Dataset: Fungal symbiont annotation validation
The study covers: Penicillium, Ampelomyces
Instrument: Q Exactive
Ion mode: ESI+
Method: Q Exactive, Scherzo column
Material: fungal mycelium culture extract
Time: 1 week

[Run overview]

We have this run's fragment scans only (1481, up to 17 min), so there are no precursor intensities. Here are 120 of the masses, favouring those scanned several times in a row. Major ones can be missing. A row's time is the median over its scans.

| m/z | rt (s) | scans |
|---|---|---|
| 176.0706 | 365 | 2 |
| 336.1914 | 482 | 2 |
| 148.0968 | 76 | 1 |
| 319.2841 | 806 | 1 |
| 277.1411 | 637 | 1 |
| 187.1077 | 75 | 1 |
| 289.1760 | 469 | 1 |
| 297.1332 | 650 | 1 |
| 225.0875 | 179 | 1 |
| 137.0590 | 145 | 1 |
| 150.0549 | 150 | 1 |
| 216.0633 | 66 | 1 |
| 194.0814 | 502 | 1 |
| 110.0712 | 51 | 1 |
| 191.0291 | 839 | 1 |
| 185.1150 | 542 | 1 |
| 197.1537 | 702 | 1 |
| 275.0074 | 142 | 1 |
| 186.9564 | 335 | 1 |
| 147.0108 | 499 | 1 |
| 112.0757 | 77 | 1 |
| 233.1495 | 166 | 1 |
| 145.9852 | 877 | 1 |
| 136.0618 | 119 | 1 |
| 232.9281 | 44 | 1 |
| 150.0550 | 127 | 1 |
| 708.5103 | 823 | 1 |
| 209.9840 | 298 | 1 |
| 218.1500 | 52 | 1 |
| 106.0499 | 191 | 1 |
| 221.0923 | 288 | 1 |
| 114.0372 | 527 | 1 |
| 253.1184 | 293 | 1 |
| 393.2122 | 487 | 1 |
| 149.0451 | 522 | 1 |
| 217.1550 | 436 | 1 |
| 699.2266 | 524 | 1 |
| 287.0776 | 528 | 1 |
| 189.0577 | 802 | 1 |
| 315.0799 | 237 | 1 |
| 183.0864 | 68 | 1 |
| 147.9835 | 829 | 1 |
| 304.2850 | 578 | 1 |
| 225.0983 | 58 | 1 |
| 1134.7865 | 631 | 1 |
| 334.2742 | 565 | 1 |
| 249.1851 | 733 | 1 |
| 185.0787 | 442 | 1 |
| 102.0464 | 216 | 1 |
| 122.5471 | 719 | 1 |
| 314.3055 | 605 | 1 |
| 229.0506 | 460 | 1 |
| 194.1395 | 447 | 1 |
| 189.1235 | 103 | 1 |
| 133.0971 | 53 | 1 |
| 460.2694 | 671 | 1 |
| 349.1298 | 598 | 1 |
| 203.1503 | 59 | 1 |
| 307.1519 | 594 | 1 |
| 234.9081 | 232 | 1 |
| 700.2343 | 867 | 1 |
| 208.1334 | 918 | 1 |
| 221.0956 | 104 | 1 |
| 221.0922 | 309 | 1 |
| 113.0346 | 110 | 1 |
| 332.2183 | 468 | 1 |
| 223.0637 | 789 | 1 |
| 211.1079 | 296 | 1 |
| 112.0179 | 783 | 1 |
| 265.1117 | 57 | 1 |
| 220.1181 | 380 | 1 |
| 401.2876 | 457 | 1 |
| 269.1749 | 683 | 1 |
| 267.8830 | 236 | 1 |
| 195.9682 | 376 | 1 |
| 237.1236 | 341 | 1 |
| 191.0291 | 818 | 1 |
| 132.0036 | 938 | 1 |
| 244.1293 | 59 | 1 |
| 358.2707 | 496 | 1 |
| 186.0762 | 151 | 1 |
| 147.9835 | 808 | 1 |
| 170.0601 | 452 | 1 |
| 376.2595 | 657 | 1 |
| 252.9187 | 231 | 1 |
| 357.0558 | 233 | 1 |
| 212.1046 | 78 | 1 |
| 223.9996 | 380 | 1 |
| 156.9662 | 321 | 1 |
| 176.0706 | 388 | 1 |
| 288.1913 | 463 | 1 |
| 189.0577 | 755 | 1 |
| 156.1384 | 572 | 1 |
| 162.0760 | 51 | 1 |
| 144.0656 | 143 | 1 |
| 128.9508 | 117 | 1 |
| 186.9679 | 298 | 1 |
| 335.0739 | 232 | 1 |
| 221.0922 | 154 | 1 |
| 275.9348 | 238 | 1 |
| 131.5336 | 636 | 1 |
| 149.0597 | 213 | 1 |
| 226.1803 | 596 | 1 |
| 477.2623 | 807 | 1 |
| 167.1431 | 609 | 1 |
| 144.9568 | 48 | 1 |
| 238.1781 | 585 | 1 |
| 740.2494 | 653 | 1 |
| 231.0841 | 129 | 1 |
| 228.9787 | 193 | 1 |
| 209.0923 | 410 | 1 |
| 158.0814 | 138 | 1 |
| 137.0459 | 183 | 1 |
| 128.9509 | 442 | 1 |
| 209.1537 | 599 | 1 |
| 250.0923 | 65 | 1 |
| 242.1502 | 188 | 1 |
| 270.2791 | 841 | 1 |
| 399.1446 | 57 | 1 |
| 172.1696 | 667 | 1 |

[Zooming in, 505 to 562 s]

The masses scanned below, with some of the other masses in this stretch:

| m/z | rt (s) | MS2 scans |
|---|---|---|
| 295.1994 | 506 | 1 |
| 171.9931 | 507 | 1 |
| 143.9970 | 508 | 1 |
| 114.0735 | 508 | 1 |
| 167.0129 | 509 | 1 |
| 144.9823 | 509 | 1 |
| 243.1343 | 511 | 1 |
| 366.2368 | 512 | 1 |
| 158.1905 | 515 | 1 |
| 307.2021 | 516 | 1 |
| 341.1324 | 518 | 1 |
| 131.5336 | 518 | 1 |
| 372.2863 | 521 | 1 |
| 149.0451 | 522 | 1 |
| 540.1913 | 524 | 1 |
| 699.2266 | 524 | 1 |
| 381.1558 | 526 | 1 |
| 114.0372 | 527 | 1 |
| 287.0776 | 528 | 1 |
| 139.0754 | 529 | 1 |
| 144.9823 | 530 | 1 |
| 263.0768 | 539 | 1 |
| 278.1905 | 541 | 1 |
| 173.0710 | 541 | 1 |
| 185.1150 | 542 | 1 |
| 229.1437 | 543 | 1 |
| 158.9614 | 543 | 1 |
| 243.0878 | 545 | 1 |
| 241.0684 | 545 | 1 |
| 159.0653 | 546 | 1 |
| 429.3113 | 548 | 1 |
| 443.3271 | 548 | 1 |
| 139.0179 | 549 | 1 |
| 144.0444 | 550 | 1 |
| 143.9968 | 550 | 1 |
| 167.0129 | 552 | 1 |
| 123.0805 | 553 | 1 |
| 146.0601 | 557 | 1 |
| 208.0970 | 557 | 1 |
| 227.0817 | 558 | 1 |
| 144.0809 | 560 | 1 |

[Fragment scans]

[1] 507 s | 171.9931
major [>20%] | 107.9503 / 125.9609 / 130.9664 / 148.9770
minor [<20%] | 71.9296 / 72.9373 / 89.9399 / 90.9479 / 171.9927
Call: Likely inorganic or metal-containing ion.

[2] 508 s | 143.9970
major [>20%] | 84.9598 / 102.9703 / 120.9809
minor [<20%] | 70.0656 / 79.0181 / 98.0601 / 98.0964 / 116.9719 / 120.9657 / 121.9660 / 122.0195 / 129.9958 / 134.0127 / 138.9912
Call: Likely calcium adduct ion: CaC3H6NO3+.

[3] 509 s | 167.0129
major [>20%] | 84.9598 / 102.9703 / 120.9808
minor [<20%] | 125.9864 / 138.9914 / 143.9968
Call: Likely inorganic or metal-containing ion.

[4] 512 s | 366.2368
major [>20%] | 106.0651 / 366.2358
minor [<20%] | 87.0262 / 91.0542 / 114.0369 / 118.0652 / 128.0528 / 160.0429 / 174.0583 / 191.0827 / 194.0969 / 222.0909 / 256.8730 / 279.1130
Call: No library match. No confident formula. Low-mass fragments fit 118.0652 C8H8N+, 106.0651 C7H8N+, 91.0542 C7H7+.

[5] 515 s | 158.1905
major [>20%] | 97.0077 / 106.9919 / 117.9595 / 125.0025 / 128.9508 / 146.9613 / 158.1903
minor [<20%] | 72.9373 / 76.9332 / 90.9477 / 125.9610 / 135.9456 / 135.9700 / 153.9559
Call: Tentative composition C10H24N+. This spectrum alone may not be enough to confirm it. Some main peaks are unassigned, so the spectrum may be mixed.

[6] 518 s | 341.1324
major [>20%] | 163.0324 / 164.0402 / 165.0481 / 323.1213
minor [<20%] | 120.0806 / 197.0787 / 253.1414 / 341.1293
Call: Tentative composition C19H21N2O2S+.
Peaks: 341.1293 precursor; 323.1213 C19H19N2OS+ (loss of H2O); 165.0481 C8H9N2S+; 164.0402 C8H8N2S+•; 163.0324 C8H7N2S+; 120.0806 C8H10N+

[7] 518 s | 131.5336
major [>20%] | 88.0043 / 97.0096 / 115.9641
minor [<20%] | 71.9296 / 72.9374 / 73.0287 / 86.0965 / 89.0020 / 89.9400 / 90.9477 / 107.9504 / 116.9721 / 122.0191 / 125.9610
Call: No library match. No confident formula.

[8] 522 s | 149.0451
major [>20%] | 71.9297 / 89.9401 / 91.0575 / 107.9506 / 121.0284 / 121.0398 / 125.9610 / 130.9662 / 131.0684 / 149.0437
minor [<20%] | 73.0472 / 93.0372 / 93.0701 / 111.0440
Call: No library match. No confident formula. Low-mass fragments fit 111.0440 C6H7O2+.

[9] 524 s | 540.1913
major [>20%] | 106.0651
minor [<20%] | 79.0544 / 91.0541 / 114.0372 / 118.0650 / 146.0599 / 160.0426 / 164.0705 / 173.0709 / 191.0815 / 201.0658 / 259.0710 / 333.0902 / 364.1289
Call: Ion C26H30N5O6S+, likely [M+H]+ of C26H29N5O6S; structure open. Likely class: Peptidomimetics.
Peaks: 173.0709 C10H9N2O+; 164.0705 C9H10NO2+; 160.0426 C6H10NO2S+; 146.0599 C9H8NO+; 118.0650 C8H8N+; 114.0372 C5H8NS+; 106.0651 C7H8N+

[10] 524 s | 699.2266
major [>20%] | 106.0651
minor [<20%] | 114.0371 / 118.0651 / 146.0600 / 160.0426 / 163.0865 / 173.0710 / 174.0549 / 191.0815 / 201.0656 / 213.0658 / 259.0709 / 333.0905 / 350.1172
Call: Composition C32H39N6O8S2+; not identified further. Likely class: Peptidomimetics.
Peaks: 174.0549 C10H8NO2+; 173.0710 C10H9N2O+; 163.0865 C9H11N2O+; 160.0426 C6H10NO2S+; 146.0600 C9H8NO+; 118.0651 C8H8N+; 114.0371 C5H8NS+; 106.0651 C7H8N+

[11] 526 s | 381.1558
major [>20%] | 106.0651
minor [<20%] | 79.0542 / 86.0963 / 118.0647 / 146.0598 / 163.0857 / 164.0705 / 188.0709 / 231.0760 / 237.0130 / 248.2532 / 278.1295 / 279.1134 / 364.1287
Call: C20H21N4O4+ fits the precursor's mass; [M+H]+ of C20H20N4O4. Structure not assigned.
Peaks: 364.1287 C20H18N3O4+ (loss of NH3); 231.0760 C12H11N2O3+; 164.0705 C9H10NO2+; 118.0647 C8H8N+; 106.0651 C7H8N+

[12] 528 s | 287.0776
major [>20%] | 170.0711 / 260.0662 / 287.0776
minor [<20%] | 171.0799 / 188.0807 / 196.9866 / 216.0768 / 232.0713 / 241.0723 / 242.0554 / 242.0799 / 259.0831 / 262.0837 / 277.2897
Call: Tentative composition C13H11N4O4+.
Peaks: 287.0776 precursor; 260.0662 C12H10N3O4+ (loss of HCN); 259.0831 C12H11N4O3+ (loss of CO); 242.0799 C12H10N4O2+•; 242.0554 C12H8N3O3+ (loss of CH3NO); 241.0723 C12H9N4O2+ (loss of CH2O2); 232.0713 C11H10N3O3+ (loss of C2HNO); 216.0768 C11H10N3O2+ (loss of C2HNO2); 170.0711 C10H8N3+

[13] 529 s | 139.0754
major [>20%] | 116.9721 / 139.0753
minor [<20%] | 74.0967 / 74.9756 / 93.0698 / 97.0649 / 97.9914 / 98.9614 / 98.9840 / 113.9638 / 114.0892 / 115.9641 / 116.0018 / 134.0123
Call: Tentative composition C8H11O2+. Some main peaks are unassigned, so the spectrum may be mixed.

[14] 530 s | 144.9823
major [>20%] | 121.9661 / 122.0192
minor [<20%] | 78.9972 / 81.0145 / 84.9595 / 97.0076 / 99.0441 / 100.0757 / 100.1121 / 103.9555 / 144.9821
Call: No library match. No confident formula.

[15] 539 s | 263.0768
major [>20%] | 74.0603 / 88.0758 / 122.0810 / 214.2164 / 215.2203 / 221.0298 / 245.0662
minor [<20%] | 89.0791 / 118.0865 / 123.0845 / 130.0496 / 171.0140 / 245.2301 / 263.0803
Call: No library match. No confident formula. Losses from the precursor: H2O to 245.0662, C3H6 to 221.0298. Low-mass fragments fit 88.0758 C4H10NO+, 74.0603 C3H8NO+.

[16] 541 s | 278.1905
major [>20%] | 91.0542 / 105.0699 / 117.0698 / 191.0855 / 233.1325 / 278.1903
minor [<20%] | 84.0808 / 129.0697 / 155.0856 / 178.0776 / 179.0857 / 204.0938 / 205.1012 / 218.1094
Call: Amitriptyline, C20H23N, [M+H]+, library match (level 2). SMILES CN(C)CCC=C1c2ccccc2CCc2ccccc21. Class: Dibenzocycloheptenes.
Peaks: 278.1903 precursor; 233.1325 C18H17+ (loss of C2H7N); 218.1094 C17H14+•; 205.1012 C16H13+ (*C=C1c2ccccc2CCc2ccccc21); 191.0855 C15H11+ (loss of C5H13N); 179.0857 C14H11+ (loss of C6H13N); 155.0856 C12H11+; 129.0697 C10H9+; 117.0698 C9H9+; 105.0699 C8H9+; 91.0542 C7H7+ benzyl/tropylium; 84.0808 C5H10N+

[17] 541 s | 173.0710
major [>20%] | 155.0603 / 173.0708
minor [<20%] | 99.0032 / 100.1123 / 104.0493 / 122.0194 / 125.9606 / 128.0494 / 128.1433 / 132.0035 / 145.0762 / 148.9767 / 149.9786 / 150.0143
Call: Ion C10H9N2O+, likely [M+H]+ of C10H8N2O; structure open.
Peaks: 173.0708 precursor; 155.0603 C10H7N2+ (loss of H2O); 145.0762 C9H9N2+ (loss of CO); 128.0494 C9H6N+ (loss of CH3NO)

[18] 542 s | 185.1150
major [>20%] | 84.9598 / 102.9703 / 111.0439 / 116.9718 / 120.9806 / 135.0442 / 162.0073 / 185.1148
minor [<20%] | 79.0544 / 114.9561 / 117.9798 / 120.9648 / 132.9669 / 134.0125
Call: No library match. No confident formula. Low-mass fragments fit 111.0439 C6H7O2+.

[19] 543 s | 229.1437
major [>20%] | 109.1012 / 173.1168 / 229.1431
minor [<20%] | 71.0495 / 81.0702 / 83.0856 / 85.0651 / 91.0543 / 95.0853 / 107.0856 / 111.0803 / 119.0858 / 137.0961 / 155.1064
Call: Ion C12H21O4+, likely [M+H]+ of C12H20O4; structure open.
Peaks: 229.1431 precursor; 173.1168 C9H17O3+ (loss of C3H4O); 155.1064 C9H15O2+ (loss of C3H6O2); 137.0961 C9H13O+ (loss of C3H8O3); 119.0858 C9H11+; 111.0803 C7H11O+; 109.1012 C8H13+; 95.0853 C7H11+; 91.0543 C7H7+; 83.0856 C6H11+; 81.0702 C6H9+

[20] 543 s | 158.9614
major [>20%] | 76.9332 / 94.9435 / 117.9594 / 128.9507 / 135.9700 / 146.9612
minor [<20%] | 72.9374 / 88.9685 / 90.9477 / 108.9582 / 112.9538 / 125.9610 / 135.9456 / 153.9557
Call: Likely salt cluster ion.

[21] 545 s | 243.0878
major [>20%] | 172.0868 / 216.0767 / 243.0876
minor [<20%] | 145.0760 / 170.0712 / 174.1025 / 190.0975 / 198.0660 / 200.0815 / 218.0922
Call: Level 2: lumichrome | C12H10N4O2 | [M+H]+ | Cc1cc2nc3nc(O)nc(O)c3nc2cc1C. Compound class: Organoheterocyclic compounds / Pteridines and derivatives.
Peaks: 243.0876 precursor; 216.0767 C11H10N3O2+ (loss of HCN); 200.0815 C11H10N3O+ (loss of HNCO); 198.0660 C11H8N3O+ (loss of CH3NO); 172.0868 C10H10N3+ (loss of C2HNO2); 170.0712 C10H8N3+ (loss of C2H3NO2); 145.0760 C9H9N2+ (loss of C3H2N2O2)

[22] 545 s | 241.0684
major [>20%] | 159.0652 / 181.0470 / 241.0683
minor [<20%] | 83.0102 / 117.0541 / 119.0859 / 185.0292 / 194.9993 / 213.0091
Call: Best structure, with high confidence: triacetin, CC(=O)OCC(COC(C)=O)OC(C)=O (C9H14O6, [M+Na]+). Likely class: Glycerolipids.
Peaks: 241.0683 precursor; 181.0470 C7H10NaO4+ (loss of C2H4O2); 159.0652 C7H11O4+ (loss of C2H3NaO2)
Chance of each structure for C9H14O6 [M+Na]+: triacetin, CC(=O)OCC(COC(C)=O)OC(C)=O: 0.90; something else: 0.10

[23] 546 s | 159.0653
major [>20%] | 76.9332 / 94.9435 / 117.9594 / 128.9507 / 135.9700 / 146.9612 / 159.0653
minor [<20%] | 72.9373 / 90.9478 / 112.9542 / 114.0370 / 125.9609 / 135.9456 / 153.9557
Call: Tentative composition C7H11O4+. May be an in-source fragment. Some main peaks are unassigned, so the spectrum may be mixed.

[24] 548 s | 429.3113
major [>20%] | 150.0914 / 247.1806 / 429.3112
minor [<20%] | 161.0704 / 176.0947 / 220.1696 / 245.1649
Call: Tentative composition C26H41N2O3+.
Peaks: 429.3112 precursor; 247.1806 C15H23N2O+; 161.0704 C9H9N2O+; 150.0914 C9H12NO+

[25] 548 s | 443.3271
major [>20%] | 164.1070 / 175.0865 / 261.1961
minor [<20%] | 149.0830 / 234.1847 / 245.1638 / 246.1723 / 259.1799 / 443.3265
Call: Composition C27H43N2O3+; not identified further.
Peaks: 443.3265 precursor; 261.1961 C16H25N2O+; 175.0865 C10H11N2O+; 164.1070 C10H14NO+

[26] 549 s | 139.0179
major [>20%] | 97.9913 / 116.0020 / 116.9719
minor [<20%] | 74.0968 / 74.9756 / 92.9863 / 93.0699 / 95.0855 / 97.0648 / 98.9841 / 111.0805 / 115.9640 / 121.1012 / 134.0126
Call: Likely inorganic or metal-containing ion.

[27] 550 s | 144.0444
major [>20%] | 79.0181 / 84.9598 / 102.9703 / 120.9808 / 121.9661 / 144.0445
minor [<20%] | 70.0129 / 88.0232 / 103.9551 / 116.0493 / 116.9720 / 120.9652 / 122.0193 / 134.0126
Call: Tentative composition C9H6NO+. This spectrum alone may not be enough to confirm it. Some main peaks are unassigned, so the spectrum may be mixed.

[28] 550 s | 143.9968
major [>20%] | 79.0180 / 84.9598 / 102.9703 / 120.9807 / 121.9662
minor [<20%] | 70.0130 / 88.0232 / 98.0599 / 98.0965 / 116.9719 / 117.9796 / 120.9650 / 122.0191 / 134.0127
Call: Likely inorganic or metal-containing ion.

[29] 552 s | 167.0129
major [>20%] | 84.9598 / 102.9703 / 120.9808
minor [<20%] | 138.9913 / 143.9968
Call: Likely inorganic or metal-containing ion.

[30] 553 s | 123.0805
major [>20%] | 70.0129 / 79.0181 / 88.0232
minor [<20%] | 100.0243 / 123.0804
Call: Ion C8H11O+, likely [M+H]+ of C8H10O; structure open.
Peaks: 123.0804 precursor; 79.0181 C5H3O+ (loss of C3H8)

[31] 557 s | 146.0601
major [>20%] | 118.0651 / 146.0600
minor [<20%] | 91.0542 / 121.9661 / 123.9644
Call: Composition C9H8NO+; not identified further.
Peaks: 146.0600 precursor; 118.0651 C8H8N+ (loss of CO); 91.0542 C7H7+ (loss of C2HNO)

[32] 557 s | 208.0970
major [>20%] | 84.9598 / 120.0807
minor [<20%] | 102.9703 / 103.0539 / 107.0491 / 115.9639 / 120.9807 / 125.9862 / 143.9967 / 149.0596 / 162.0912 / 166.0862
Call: Best structure, with high confidence: N-acetylphenylalanine, CC(=O)NC(Cc1ccccc1)C(=O)O (C11H13NO3, [M+H]+). Likely class: Carboxylic acids and derivatives.
Peaks: 166.0862 C9H12NO2+ (loss of C2H2O); 162.0912 C10H12NO+ (loss of CH2O2); 149.0596 C9H9O2+ (*C(Cc1ccccc1)C(=O)O); 120.0807 C8H10N+ phenylalanine immonium
Chance of each structure for C11H13NO3 [M+H]+: N-acetylphenylalanine, CC(=O)NC(Cc1ccccc1)C(=O)O: 0.93; something else: 0.07

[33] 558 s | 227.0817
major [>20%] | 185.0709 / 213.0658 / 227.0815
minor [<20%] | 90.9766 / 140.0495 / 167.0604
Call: [M+H]+ of C13H10N2O2; best candidate, uncertain: methyl 9H-pyrido[3,4-b]indole-3-carboxylate, COC(=O)c1cc2c(cn1)[nH]c1ccccc12.
Peaks: 227.0815 precursor; 213.0658 C12H9N2O2+ (loss of CH2); 185.0709 C11H9N2O+ (loss of C2H2O); 167.0604 C11H7N2+ (loss of C2H4O2)
Chance of each structure for C13H10N2O2 [M+H]+: methyl 9H-pyrido[3,4-b]indole-3-carboxylate, COC(=O)c1cc2c(cn1)[nH]c1ccccc12: 0.63; COC(=O)c1nccc2c1[nH]c1ccccc12: 0.12; something else: 0.25

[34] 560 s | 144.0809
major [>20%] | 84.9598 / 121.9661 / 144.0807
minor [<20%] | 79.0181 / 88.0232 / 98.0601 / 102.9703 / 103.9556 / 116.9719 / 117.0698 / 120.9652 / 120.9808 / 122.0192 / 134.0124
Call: Tentative composition C10H10N+. This spectrum alone may not be enough to confirm it. Some main peaks are unassigned, so the spectrum may be mixed.

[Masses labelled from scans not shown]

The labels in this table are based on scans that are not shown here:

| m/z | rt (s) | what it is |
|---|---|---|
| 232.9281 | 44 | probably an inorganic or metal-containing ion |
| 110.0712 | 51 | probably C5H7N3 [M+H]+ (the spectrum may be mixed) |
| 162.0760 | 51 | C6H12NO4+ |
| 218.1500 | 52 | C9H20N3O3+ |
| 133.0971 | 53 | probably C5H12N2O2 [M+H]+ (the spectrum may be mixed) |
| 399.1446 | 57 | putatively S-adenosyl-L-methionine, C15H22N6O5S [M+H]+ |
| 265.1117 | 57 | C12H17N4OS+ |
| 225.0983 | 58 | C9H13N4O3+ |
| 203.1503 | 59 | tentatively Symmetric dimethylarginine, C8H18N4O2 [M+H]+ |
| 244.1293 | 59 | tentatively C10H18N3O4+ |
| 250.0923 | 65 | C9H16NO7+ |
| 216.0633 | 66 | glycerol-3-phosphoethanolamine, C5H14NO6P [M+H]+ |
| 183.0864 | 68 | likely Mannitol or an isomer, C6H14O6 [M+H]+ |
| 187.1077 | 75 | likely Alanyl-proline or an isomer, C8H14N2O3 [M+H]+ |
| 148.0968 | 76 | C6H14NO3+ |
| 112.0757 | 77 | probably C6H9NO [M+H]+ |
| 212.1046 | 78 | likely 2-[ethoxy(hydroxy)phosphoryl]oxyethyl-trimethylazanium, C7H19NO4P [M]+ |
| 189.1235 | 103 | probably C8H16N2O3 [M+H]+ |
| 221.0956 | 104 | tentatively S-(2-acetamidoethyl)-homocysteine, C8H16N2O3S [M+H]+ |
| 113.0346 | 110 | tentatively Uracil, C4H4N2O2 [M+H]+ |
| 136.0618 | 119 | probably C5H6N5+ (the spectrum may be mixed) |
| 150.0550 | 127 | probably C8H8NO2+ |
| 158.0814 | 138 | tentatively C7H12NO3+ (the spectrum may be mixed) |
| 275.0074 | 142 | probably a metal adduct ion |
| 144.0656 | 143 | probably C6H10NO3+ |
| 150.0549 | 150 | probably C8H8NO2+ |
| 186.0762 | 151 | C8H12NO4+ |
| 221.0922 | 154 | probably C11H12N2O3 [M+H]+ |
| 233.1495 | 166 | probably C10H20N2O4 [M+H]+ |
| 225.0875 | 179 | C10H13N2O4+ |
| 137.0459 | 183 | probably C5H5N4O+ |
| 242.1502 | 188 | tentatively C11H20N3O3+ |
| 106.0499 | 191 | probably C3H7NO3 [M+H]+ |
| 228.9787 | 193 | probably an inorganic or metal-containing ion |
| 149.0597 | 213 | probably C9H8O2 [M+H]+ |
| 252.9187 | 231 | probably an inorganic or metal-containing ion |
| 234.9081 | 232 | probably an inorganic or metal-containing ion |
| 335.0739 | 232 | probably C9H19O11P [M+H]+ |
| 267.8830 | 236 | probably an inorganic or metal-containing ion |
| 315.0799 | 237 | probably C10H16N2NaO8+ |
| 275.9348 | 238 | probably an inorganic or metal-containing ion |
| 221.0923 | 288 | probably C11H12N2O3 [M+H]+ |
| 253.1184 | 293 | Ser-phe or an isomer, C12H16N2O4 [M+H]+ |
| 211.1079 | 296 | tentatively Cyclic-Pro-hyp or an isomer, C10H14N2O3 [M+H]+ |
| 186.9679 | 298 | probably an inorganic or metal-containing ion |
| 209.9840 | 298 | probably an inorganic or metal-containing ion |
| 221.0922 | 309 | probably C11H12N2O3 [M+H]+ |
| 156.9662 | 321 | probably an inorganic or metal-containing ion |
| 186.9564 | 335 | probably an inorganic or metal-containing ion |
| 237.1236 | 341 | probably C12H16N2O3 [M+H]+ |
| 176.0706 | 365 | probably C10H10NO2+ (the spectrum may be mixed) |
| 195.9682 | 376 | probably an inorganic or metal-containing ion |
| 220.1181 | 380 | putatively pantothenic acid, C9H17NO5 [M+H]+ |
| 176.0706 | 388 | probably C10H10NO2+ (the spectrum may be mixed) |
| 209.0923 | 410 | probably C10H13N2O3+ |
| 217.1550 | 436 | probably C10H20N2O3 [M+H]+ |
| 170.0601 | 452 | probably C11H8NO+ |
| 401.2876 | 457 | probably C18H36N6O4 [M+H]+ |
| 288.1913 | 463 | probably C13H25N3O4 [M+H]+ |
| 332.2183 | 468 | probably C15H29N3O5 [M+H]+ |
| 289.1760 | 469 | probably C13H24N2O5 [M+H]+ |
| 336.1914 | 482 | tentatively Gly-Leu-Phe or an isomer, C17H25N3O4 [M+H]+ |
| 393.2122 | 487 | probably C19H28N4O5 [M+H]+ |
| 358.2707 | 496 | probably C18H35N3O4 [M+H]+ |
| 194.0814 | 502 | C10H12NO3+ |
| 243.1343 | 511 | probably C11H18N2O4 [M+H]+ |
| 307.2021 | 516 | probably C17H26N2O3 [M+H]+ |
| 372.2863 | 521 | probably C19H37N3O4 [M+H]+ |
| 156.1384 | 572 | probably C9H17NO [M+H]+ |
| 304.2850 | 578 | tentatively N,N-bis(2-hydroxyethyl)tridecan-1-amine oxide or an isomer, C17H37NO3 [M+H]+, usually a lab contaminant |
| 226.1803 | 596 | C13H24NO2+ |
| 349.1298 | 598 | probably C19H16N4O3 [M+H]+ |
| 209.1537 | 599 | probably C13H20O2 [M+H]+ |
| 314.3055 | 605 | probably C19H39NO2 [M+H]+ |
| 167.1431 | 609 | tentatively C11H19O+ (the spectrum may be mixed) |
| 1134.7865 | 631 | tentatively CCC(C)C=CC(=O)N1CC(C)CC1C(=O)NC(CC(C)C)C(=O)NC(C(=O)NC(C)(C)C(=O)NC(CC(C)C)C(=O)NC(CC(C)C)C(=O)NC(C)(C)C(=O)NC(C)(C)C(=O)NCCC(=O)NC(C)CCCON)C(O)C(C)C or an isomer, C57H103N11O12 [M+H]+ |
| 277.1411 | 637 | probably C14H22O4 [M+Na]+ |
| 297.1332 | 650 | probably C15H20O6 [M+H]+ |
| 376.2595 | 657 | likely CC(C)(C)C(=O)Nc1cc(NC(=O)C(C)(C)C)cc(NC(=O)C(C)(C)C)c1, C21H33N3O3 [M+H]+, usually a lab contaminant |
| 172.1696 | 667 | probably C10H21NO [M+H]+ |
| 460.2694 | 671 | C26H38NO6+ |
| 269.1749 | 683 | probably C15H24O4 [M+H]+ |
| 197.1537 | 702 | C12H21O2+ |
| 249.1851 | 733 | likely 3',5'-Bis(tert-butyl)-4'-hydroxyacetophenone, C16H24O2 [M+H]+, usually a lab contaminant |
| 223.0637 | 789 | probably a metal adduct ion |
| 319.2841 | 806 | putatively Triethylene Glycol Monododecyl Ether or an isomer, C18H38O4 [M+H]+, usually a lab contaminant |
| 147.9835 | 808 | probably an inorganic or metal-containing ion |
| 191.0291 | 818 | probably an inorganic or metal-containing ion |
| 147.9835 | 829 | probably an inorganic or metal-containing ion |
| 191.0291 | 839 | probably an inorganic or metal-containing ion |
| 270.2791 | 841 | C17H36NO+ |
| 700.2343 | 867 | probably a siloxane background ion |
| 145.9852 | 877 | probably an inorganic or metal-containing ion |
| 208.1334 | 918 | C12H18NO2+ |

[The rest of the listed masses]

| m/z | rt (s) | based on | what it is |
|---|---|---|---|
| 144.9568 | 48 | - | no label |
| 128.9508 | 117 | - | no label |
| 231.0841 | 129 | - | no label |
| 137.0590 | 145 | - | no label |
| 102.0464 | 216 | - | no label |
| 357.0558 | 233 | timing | probably [M+Na]+ of the molecule that gives 335.0739 (C9H19O11P) |
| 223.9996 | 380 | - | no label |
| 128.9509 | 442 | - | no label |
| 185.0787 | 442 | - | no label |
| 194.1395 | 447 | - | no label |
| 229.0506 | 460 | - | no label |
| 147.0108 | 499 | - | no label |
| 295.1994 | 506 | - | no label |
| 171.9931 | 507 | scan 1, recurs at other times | probably an inorganic or metal-containing ion (perhaps background, or a peak's tail) |
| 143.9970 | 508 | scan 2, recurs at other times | probably a calcium adduct ion (perhaps background, or a peak's tail) |
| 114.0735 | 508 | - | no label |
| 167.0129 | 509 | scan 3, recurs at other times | probably an inorganic or metal-containing ion (perhaps background, or a peak's tail) |
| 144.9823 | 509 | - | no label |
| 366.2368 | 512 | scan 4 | no label |
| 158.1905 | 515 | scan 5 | tentatively C10H24N+ (the spectrum may be mixed) |
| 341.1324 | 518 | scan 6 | tentatively C19H21N2O2S+ |
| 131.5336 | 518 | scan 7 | no label |
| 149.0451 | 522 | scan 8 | no label |
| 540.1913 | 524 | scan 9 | probably C26H29N5O6S [M+H]+ |
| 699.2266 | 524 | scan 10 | C32H39N6O8S2+ |
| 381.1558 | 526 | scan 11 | probably C20H20N4O4 [M+H]+ |
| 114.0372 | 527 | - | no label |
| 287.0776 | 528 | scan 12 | tentatively C13H11N4O4+ |
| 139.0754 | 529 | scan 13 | tentatively C8H11O2+ (the spectrum may be mixed) |
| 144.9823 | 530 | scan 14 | no label |
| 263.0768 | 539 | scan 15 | no label |
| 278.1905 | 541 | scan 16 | putatively Amitriptyline, C20H23N [M+H]+ |
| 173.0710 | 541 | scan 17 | probably C10H8N2O [M+H]+ |
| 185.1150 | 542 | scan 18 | no label |
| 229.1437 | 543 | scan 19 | probably C12H20O4 [M+H]+ |
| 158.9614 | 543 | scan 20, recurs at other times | probably a salt cluster ion (perhaps background, or a peak's tail) |
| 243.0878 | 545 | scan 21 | putatively lumichrome, C12H10N4O2 [M+H]+ |
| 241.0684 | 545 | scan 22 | triacetin, C9H14O6 [M+Na]+ |
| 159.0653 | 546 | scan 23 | tentatively C7H11O4+ (the spectrum may be mixed) |
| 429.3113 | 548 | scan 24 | tentatively C26H41N2O3+ |
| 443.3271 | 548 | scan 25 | C27H43N2O3+ |
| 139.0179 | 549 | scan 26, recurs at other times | probably an inorganic or metal-containing ion (perhaps background, or a peak's tail) |
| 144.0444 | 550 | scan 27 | tentatively C9H6NO+ (the spectrum may be mixed) |
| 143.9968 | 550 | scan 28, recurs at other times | probably an inorganic or metal-containing ion (perhaps background, or a peak's tail) |
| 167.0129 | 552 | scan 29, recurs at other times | probably an inorganic or metal-containing ion (perhaps background, or a peak's tail) |
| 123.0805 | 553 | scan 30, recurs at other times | probably C8H10O [M+H]+ (perhaps background, or a peak's tail) |
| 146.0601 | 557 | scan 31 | C9H8NO+ |
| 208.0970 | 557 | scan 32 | N-acetylphenylalanine, C11H13NO3 [M+H]+ |
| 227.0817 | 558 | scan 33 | tentatively methyl 9H-pyrido[3,4-b]indole-3-carboxylate, C13H10N2O2 [M+H]+ |
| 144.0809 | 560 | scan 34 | tentatively C10H10N+ (the spectrum may be mixed) |
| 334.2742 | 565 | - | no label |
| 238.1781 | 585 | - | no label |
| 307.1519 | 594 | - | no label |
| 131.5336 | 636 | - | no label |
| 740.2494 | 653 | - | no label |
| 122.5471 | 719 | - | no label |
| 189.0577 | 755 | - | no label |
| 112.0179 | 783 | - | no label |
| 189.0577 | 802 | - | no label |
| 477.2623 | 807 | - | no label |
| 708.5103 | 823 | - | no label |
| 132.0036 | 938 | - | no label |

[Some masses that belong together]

- At 232 s, 2 masses probably come from one molecule, C9H19O11P: 335.0739 [M+H]+ and 357.0558 [M+Na]+.